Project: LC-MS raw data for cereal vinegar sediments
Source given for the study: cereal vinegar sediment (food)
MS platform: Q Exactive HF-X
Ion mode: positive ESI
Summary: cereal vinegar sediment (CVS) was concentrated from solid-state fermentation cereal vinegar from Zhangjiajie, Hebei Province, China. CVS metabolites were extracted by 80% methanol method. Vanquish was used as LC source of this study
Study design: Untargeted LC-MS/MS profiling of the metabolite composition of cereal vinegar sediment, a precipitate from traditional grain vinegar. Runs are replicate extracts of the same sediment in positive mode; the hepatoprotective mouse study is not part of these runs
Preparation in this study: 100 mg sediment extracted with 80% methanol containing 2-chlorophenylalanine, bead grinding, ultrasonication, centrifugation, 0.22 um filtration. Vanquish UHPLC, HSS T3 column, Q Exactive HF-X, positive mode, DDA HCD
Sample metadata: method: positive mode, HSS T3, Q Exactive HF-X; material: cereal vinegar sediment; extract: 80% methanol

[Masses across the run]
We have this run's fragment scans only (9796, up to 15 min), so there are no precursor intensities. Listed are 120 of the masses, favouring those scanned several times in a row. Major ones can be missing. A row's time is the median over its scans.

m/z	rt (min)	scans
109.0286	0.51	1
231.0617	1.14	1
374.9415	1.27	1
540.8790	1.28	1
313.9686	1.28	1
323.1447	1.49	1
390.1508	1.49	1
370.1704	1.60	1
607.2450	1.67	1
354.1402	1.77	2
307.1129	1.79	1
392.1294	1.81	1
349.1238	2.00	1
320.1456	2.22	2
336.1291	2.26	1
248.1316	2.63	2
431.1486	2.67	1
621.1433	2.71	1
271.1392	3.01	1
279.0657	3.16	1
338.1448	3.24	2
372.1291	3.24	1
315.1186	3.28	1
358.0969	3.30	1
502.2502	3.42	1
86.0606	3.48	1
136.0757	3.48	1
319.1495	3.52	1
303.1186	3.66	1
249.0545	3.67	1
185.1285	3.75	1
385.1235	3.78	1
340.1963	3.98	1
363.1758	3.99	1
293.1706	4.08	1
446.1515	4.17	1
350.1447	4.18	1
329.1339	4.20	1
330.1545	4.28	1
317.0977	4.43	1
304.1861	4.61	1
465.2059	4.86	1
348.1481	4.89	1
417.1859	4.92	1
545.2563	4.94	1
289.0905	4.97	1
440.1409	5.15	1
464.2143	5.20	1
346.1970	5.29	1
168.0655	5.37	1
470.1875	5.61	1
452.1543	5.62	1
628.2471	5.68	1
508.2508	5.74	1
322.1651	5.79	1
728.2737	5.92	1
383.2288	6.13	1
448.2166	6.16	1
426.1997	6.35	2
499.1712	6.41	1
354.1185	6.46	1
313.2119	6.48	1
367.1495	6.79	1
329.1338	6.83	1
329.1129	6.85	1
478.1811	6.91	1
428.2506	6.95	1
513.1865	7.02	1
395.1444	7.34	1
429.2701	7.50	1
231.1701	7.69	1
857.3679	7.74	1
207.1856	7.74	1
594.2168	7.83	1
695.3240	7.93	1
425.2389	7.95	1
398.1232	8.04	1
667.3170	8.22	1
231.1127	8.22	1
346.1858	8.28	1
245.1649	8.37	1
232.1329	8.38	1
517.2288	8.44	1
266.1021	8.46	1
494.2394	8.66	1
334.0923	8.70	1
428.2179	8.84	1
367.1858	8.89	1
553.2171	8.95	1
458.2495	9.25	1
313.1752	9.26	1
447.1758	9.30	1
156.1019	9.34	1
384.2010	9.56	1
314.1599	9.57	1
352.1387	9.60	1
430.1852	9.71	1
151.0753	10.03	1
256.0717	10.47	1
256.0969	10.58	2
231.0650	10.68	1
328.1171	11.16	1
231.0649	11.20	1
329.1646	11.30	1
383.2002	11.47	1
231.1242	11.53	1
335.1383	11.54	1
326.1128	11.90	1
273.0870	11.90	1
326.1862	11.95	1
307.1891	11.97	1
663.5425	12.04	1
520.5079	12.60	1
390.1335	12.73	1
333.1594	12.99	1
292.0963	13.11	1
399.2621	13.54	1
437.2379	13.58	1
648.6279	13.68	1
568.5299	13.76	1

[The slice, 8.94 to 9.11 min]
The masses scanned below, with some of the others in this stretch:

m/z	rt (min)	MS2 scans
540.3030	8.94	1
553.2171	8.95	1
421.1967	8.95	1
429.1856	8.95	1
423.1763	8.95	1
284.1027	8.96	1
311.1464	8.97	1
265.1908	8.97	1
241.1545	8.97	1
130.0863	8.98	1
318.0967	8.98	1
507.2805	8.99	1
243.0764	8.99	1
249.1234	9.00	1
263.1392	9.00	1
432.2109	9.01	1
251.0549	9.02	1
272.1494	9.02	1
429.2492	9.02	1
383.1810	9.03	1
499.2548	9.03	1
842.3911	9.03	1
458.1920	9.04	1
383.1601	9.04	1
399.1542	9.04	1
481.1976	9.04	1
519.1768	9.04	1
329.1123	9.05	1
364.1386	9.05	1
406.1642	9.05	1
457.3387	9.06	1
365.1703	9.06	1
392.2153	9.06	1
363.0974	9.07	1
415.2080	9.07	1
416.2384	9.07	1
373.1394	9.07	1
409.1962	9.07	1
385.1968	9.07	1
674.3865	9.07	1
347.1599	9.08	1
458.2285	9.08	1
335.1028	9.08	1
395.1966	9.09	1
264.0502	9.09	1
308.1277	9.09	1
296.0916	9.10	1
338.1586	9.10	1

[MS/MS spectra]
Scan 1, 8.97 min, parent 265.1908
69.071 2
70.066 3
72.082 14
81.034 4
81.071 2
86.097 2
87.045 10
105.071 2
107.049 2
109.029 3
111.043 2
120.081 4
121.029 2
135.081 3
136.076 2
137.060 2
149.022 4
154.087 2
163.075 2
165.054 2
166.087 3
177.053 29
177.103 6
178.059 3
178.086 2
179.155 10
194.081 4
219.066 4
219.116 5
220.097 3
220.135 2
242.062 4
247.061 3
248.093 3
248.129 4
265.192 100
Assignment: Tentative composition C15H25N2O2+. Another ion of the same compound would help confirm this. Estimated probability 0.58.
Peak assignments: 265.192 = C15H25N2O2+ precursor | 220.135 = C13H18NO2+ | 179.155 = C11H19N2+ | 178.086 = C10H12NO2+ | 177.103 = C10H13N2O+ | 166.087 = C9H12NO2+ | 163.075 = C10H11O2+ | 154.087 = C8H12NO2+ | 137.060 = C8H9O2+ | 136.076 = C8H10NO+ | 135.081 = C9H11O+ | 121.029 = C7H5O2+ | 120.081 = C8H10N+ | 109.029 = C6H5O2+ | 107.049 = C7H7O+ | 105.071 = C8H9+ | 87.045 = C4H7O2+ | 86.097 = C5H12N+ | 81.071 = C6H9+ | 81.034 = C5H5O+ | 72.082 = C4H10N+ | 70.066 = C4H8N+ | 69.071 = C5H9+

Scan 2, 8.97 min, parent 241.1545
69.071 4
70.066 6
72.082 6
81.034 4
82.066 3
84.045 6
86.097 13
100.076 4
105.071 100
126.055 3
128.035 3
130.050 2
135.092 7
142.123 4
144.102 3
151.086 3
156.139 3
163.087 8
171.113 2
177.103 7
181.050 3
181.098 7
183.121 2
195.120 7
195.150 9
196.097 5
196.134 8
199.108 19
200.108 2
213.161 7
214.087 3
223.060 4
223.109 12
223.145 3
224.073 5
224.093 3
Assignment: Likely formula C12H20N2O3 ([M+H]+, ion C12H21N2O3+). Estimated probability 0.83.
Peak assignments: 213.161 = C11H21N2O2+ | 199.108 = C9H15N2O3+ | 196.134 = C11H18NO2+ | 196.097 = C10H14NO3+ | 195.150 = C11H19N2O+ | 181.098 = C9H13N2O2+ | 177.103 = C10H13N2O+ | 163.087 = C9H11N2O+ | 142.123 = C8H16NO+ | 135.092 = C8H11N2+ | 105.071 = C8H9+ | 86.097 = C5H12N+ | 84.045 = C4H6NO+ | 81.034 = C5H5O+ | 72.082 = C4H10N+ | 70.066 = C4H8N+ | 69.071 = C5H9+

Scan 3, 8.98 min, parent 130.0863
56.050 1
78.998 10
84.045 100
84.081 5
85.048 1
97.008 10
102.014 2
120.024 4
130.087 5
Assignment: Composition C6H12NO2+; not identified further. Estimated probability 1.00.
Peak assignments: 130.087 = C6H12NO2+ precursor | 84.081 = C5H10N+ | 84.045 = C4H6NO+

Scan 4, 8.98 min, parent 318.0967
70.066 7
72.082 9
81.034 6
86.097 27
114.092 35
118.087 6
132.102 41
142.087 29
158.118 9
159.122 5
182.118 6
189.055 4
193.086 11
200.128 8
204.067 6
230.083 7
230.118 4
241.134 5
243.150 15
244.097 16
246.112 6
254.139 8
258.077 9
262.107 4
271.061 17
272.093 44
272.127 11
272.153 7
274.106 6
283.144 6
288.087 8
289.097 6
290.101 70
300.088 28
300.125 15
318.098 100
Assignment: Tentative composition C16H16NO6+.

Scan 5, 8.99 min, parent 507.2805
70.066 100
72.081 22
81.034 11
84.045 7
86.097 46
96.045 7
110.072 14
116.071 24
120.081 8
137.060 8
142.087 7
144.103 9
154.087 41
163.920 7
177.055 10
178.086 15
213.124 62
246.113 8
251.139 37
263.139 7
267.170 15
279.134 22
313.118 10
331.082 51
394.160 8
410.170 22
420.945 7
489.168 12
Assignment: Likely formula C25H38N4O7 ([M+H]+, ion C25H39N4O7+). Estimated probability 0.92.
Peak assignments: 313.118 = C14H19NO7+• | 279.134 = C14H19N2O4+ | 251.139 = C13H19N2O3+ | 246.113 = C14H16NO3+ | 213.124 = C10H17N2O3+ | 178.086 = C8H10N4O+• | 177.055 = C10H9O3+ | 154.087 = C8H12NO2+ | 144.103 = C7H14NO2+ | 142.087 = C7H12NO2+ | 137.060 = C8H9O2+ | 120.081 = C8H10N+ | 116.071 = C5H10NO2+ | 110.072 = C5H8N3+ | 96.045 = C5H6NO+ | 86.097 = C5H12N+ | 84.045 = C4H6NO+ | 81.034 = C5H5O+ | 72.081 = C4H10N+ | 70.066 = C4H8N+

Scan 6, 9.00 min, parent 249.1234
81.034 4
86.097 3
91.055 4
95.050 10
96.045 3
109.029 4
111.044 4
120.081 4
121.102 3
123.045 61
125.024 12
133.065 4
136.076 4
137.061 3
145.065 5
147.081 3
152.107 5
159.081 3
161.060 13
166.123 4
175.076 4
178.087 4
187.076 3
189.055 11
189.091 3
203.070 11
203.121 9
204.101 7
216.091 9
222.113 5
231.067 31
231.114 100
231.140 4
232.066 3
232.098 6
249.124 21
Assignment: Composition C13H17N2O3+; not identified further. Estimated probability 0.97.
Peak assignments: 249.124 = C13H17N2O3+ precursor | 232.098 = C13H14NO3+ | 231.114 = C13H15N2O2+ | 222.113 = C12H16NO3+ | 189.055 = C11H9O3+ | 175.076 = C11H11O2+ | 166.123 = C10H16NO+ | 161.060 = C10H9O2+ | 152.107 = C9H14NO+ | 145.065 = C10H9O+ | 125.024 = C6H5O3+ | 123.045 = C7H7O2+ | 109.029 = C6H5O2+ | 95.050 = C6H7O+ | 91.055 = C7H7+ | 81.034 = C5H5O+

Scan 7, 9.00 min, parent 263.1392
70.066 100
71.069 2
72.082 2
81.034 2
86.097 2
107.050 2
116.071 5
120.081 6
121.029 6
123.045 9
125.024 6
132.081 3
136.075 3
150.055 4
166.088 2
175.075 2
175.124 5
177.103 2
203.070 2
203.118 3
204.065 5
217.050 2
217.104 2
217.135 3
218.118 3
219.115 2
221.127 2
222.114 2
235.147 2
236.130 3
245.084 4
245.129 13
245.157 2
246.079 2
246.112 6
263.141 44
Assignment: Composition C14H19N2O3+; not identified further. Estimated probability 1.00. Likely class: Carboxylic acids and derivatives.
Peak assignments: 263.141 = C14H19N2O3+ precursor | 245.129 = C14H17N2O2+ | 175.124 = C11H15N2+ | 125.024 = C6H5O3+ | 123.045 = C7H7O2+ | 121.029 = C7H5O2+ | 120.081 = C8H10N+ | 116.071 = C5H10NO2+ | 70.066 = C4H8N+

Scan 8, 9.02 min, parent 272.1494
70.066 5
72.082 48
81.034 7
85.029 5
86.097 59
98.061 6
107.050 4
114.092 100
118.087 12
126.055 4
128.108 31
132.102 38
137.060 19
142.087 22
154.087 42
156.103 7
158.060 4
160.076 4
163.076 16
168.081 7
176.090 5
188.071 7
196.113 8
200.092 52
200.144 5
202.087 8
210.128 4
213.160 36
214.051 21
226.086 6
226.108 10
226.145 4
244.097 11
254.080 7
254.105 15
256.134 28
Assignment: Tentative composition C13H22NO5+. Estimated probability 0.72.
Peak assignments: 226.108 = C11H16NO4+ | 202.087 = C12H12NO2+ | 200.092 = C9H14NO4+ | 188.071 = C11H10NO2+ | 168.081 = C12H10N+ | 163.076 = C10H11O2+ | 160.076 = C10H10NO+ | 158.060 = C10H8NO+ | 156.103 = C8H14NO2+ | 154.087 = C8H12NO2+ | 142.087 = C7H12NO2+ | 137.060 = C8H9O2+ | 132.102 = C6H14NO2+ | 128.108 = C7H14NO+ | 126.055 = C6H8NO2+ | 118.087 = C5H12NO2+ | 114.092 = C6H12NO+ | 98.061 = C5H8NO+ | 86.097 = C5H12N+ | 85.029 = C4H5O2+ | 81.034 = C5H5O+ | 72.082 = C4H10N+ | 70.066 = C4H8N+

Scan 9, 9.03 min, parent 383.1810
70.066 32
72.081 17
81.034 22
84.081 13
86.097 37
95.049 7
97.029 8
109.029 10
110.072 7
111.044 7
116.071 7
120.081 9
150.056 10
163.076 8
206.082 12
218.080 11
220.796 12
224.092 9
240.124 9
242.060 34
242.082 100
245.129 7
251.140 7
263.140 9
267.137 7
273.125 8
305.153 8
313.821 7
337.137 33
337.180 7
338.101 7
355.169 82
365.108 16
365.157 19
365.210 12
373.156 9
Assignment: Tentative composition C18H27N2O7+. Another ion of the same compound would help confirm this.

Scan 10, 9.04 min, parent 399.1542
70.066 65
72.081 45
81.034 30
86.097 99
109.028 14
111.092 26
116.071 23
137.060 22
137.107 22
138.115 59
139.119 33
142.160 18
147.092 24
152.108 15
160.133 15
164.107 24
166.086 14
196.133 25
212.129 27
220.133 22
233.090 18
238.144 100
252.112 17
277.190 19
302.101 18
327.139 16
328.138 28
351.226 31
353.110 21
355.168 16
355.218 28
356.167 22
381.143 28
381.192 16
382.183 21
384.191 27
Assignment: Tentative composition C19H24N2NaO6+. Another ion of the same compound would help confirm this. Estimated probability 0.68.
Peak assignments: 381.143 = C19H22N2NaO5+ | 302.101 = C14H17NNaO5+ | 252.112 = C12H16N2O4+• | 238.144 = C13H20NO3+ | 233.090 = C10H14N2NaO3+ | 212.129 = C11H18NO3+ | 196.133 = C11H18NO2+ | 166.086 = C9H12NO2+ | 164.107 = C10H14NO+ | 160.133 = C8H18NO2+ | 152.108 = C9H14NO+ | 147.092 = C9H11N2+ | 142.160 = C9H20N+ | 137.107 = C8H13N2+ | 137.060 = C8H9O2+ | 116.071 = C5H10NO2+ | 111.092 = C6H11N2+ | 86.097 = C5H12N+ | 81.034 = C5H5O+ | 72.081 = C4H10N+ | 70.066 = C4H8N+

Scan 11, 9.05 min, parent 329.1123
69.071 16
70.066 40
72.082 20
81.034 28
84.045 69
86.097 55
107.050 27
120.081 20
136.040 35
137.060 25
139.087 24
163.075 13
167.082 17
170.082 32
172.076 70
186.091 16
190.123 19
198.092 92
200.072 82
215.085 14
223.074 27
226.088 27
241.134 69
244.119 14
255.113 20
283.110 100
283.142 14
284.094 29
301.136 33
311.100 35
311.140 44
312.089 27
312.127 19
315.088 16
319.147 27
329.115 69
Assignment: Tentative composition C17H17N2O5+. This spectrum alone may not be enough to confirm it. Estimated probability 0.54.
Peak assignments: 329.115 = C17H17N2O5+ precursor | 312.089 = C17H14NO5+ | 255.113 = C15H15N2O2+ | 241.134 = C15H17N2O+ | 226.088 = C14H12NO2+ | 200.072 = C12H10NO2+ | 198.092 = C13H12NO+ | 186.091 = C12H12NO+ | 172.076 = C11H10NO+ | 170.082 = C8H12NO3+ | 167.082 = C8H11N2O2+ | 139.087 = C7H11N2O+ | 137.060 = C8H9O2+ | 136.040 = C7H6NO2+ | 120.081 = C8H10N+ | 107.050 = C7H7O+ | 84.045 = C4H6NO+ | 81.034 = C5H5O+ | 72.082 = C4H10N+ | 70.066 = C4H8N+ | 69.071 = C5H9+

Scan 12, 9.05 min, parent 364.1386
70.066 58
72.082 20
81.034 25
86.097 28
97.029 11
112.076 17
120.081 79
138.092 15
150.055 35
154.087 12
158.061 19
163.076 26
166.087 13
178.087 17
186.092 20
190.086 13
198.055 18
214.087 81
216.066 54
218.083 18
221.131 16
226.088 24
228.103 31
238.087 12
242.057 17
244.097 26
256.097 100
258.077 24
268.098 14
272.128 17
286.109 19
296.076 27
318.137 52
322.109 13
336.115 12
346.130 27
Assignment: Likely formula C18H21NO7 ([M+H]+, ion C18H22NO7+). Estimated probability 0.83.
Ranked candidates for C18H21NO7 [M+H]+: O=CC(Nc1ccc2cc(C3CC3)c(=O)oc2c1)C(O)C(O)C(O)CO 0.06 | O=CC(Nc1ccc2c(C3CC3)cc(=O)oc2c1)C(O)C(O)C(O)CO 0.04 | none of these 0.90
Peak assignments: 346.130 = C18H20NO6+ | 286.109 = C16H16NO4+ | 268.098 = C16H14NO3+ | 258.077 = C14H12NO4+ | 256.097 = C15H14NO3+ | 244.097 = C14H14NO3+ | 238.087 = C15H12NO2+ | 228.103 = C14H14NO2+ | 226.088 = C14H12NO2+ | 218.083 = C12H12NO3+ | 216.066 = C12H10NO3+ | 214.087 = C13H12NO2+ | 198.055 = C12H8NO2+ | 190.086 = C11H12NO2+ | 186.092 = C12H12NO+ | 178.087 = C10H12NO2+ | 166.087 = C9H12NO2+ | 163.076 = C10H11O2+ | 158.061 = C10H8NO+ | 154.087 = C8H12NO2+ | 150.055 = C8H8NO2+ | 138.092 = C8H12NO+ | 120.081 = C8H10N+ | 112.076 = C6H10NO+ | 97.029 = C5H5O2+ | 86.097 = C5H12N+ | 81.034 = C5H5O+ | 72.082 = C4H10N+ | 70.066 = C4H8N+

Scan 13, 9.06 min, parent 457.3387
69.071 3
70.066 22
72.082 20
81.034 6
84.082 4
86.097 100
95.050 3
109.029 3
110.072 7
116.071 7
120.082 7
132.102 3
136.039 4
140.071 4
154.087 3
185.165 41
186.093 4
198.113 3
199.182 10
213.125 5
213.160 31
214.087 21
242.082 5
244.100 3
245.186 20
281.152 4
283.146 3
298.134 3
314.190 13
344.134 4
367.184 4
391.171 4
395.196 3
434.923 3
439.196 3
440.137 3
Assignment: Likely formula C23H44N4O5 ([M+H]+, ion C23H45N4O5+). Estimated probability 0.97.
Peak assignments: 245.186 = C12H25N2O3+ | 242.082 = C14H12NO3+ | 214.087 = C13H12NO2+ | 213.160 = C11H21N2O2+ | 213.125 = C10H17N2O3+ | 199.182 = C11H23N2O+ | 185.165 = C10H21N2O+ | 140.071 = C7H10NO2+ | 120.082 = C8H10N+ | 116.071 = C5H10NO2+ | 110.072 = C5H8N3+ | 86.097 = C5H12N+ | 81.034 = C5H5O+ | 72.082 = C4H10N+ | 70.066 = C4H8N+

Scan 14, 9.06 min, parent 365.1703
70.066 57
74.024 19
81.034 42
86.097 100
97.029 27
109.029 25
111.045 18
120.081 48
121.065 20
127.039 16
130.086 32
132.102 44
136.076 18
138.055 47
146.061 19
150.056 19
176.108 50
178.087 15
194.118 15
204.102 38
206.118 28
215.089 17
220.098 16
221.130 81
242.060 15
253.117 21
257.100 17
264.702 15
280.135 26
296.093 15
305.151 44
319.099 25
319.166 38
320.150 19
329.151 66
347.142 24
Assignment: Tentative composition C18H25N2O6+. Estimated probability 0.79.
Peak assignments: 329.151 = C18H21N2O4+ | 320.150 = C17H22NO5+ | 319.166 = C17H23N2O4+ | 305.151 = C16H21N2O4+ | 221.130 = C12H17N2O2+ | 220.098 = C12H14NO3+ | 206.118 = C12H16NO2+ | 204.102 = C12H14NO2+ | 194.118 = C11H16NO2+ | 178.087 = C10H12NO2+ | 176.108 = C11H14NO+ | 150.056 = C8H8NO2+ | 146.061 = C9H8NO+ | 138.055 = C7H8NO2+ | 136.076 = C8H10NO+ | 132.102 = C6H14NO2+ | 130.086 = C6H12NO2+ | 127.039 = C6H7O3+ | 121.065 = C8H9O+ | 120.081 = C8H10N+ | 111.045 = C6H7O2+ | 109.029 = C6H5O2+ | 97.029 = C5H5O2+ | 86.097 = C5H12N+ | 81.034 = C5H5O+ | 74.024 = C2H4NO2+ | 70.066 = C4H8N+

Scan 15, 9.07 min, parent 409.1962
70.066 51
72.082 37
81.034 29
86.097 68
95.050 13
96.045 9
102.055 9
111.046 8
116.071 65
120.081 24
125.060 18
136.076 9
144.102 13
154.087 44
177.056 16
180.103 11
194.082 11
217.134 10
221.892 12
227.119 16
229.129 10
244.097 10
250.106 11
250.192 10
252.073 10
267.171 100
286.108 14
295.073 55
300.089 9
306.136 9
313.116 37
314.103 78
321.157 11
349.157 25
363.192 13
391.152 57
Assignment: Tentative composition C20H29N2O7+. Another ion of the same compound would help confirm this. Estimated probability 0.68.
Peak assignments: 363.192 = C19H27N2O5+ | 321.157 = C17H23NO5+• | 314.103 = C17H16NO5+ | 313.116 = C14H19NO7+• | 306.136 = C16H20NO5+ | 267.171 = C14H23N2O3+ | 244.097 = C14H14NO3+ | 227.119 = C14H15N2O+ | 217.134 = C13H17N2O+ | 194.082 = C10H12NO3+ | 180.103 = C10H14NO2+ | 177.056 = C10H9O3+ | 154.087 = C8H12NO2+ | 144.102 = C7H14NO2+ | 136.076 = C8H10NO+ | 125.060 = C7H9O2+ | 120.081 = C8H10N+ | 116.071 = C5H10NO2+ | 102.055 = C4H8NO2+ | 96.045 = C5H6NO+ | 95.050 = C6H7O+ | 86.097 = C5H12N+ | 81.034 = C5H5O+ | 72.082 = C4H10N+ | 70.066 = C4H8N+

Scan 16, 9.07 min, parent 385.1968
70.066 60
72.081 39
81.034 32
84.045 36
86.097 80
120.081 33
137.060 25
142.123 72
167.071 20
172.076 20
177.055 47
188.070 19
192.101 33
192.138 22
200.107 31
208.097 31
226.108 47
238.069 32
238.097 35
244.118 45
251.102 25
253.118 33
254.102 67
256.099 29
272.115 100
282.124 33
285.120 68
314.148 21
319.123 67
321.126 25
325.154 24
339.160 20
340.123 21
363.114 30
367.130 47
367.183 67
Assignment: Fragments with one fitting formula: 142.123 C8H16NO+, 120.081 C8H10N+, 86.097 C5H12N+, 84.045 C4H6NO+, 81.034 C5H5O+, 72.081 C4H10N+, 70.066 C4H8N+.

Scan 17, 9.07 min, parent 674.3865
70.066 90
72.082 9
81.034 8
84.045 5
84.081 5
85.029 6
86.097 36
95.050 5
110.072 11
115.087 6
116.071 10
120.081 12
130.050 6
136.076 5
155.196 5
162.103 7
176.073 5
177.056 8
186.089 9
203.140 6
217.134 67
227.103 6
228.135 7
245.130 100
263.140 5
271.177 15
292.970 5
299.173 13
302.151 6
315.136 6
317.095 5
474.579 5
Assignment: Likely formula C33H51N7O8 ([M+H]+, ion C33H52N7O8+). Estimated probability 0.97. Likely class: Polypeptides.
Peak assignments: 302.151 = C16H20N3O3+ | 299.173 = C13H23N4O4+ | 271.177 = C12H23N4O3+ | 263.140 = C14H19N2O3+ | 245.130 = C14H17N2O2+ | 228.135 = C10H18N3O3+ | 217.134 = C13H17N2O+ | 203.140 = C9H19N2O3+ | 186.089 = C7H12N3O3+ | 177.056 = C10H9O3+ | 162.103 = C9H12N3+ | 136.076 = C8H10NO+ | 130.050 = C5H8NO3+ | 120.081 = C8H10N+ | 116.071 = C5H10NO2+ | 115.087 = C5H11N2O+ | 110.072 = C5H8N3+ | 95.050 = C6H7O+ | 86.097 = C5H12N+ | 85.029 = C4H5O2+ | 84.081 = C5H10N+ | 84.045 = C4H6NO+ | 81.034 = C5H5O+ | 72.082 = C4H10N+ | 70.066 = C4H8N+

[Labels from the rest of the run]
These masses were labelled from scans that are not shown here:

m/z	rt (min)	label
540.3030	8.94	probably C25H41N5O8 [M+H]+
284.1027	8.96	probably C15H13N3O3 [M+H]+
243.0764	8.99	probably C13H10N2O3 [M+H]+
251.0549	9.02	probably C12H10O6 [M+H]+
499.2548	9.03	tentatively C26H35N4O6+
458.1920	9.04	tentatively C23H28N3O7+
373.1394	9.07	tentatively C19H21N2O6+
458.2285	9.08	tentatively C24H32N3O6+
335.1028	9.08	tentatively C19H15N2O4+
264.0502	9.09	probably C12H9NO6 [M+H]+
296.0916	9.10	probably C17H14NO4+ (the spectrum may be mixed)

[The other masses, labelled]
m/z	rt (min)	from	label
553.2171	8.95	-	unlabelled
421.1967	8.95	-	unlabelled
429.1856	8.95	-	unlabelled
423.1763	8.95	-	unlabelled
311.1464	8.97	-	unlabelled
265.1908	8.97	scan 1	tentatively C15H25N2O2+
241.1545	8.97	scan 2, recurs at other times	probably C12H20N2O3 [M+H]+ (perhaps background, or a peak's tail)
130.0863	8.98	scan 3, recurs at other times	C6H12NO2+ (perhaps background, or a peak's tail)
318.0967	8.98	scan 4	tentatively C16H16NO6+
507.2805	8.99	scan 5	probably C25H38N4O7 [M+H]+
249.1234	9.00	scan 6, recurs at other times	C13H17N2O3+ (perhaps background, or a peak's tail)
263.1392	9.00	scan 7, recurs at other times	C14H19N2O3+ (perhaps background, or a peak's tail)
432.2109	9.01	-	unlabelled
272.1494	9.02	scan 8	tentatively C13H22NO5+
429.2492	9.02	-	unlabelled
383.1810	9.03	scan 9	tentatively C18H27N2O7+
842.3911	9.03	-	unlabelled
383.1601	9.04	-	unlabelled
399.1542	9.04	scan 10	tentatively C19H24N2NaO6+
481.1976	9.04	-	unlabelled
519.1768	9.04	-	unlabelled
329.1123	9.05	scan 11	tentatively C17H17N2O5+
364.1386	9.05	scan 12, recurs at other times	probably C18H21NO7 [M+H]+ (perhaps background, or a peak's tail)
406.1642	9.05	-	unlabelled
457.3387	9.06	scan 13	probably C23H44N4O5 [M+H]+
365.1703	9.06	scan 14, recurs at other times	tentatively C18H25N2O6+ (perhaps background, or a peak's tail)
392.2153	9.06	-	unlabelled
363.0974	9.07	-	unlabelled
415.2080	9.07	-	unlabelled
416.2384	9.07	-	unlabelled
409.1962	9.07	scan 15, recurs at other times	tentatively C20H29N2O7+ (perhaps background, or a peak's tail)
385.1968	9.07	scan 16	unlabelled
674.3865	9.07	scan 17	probably C33H51N7O8 [M+H]+
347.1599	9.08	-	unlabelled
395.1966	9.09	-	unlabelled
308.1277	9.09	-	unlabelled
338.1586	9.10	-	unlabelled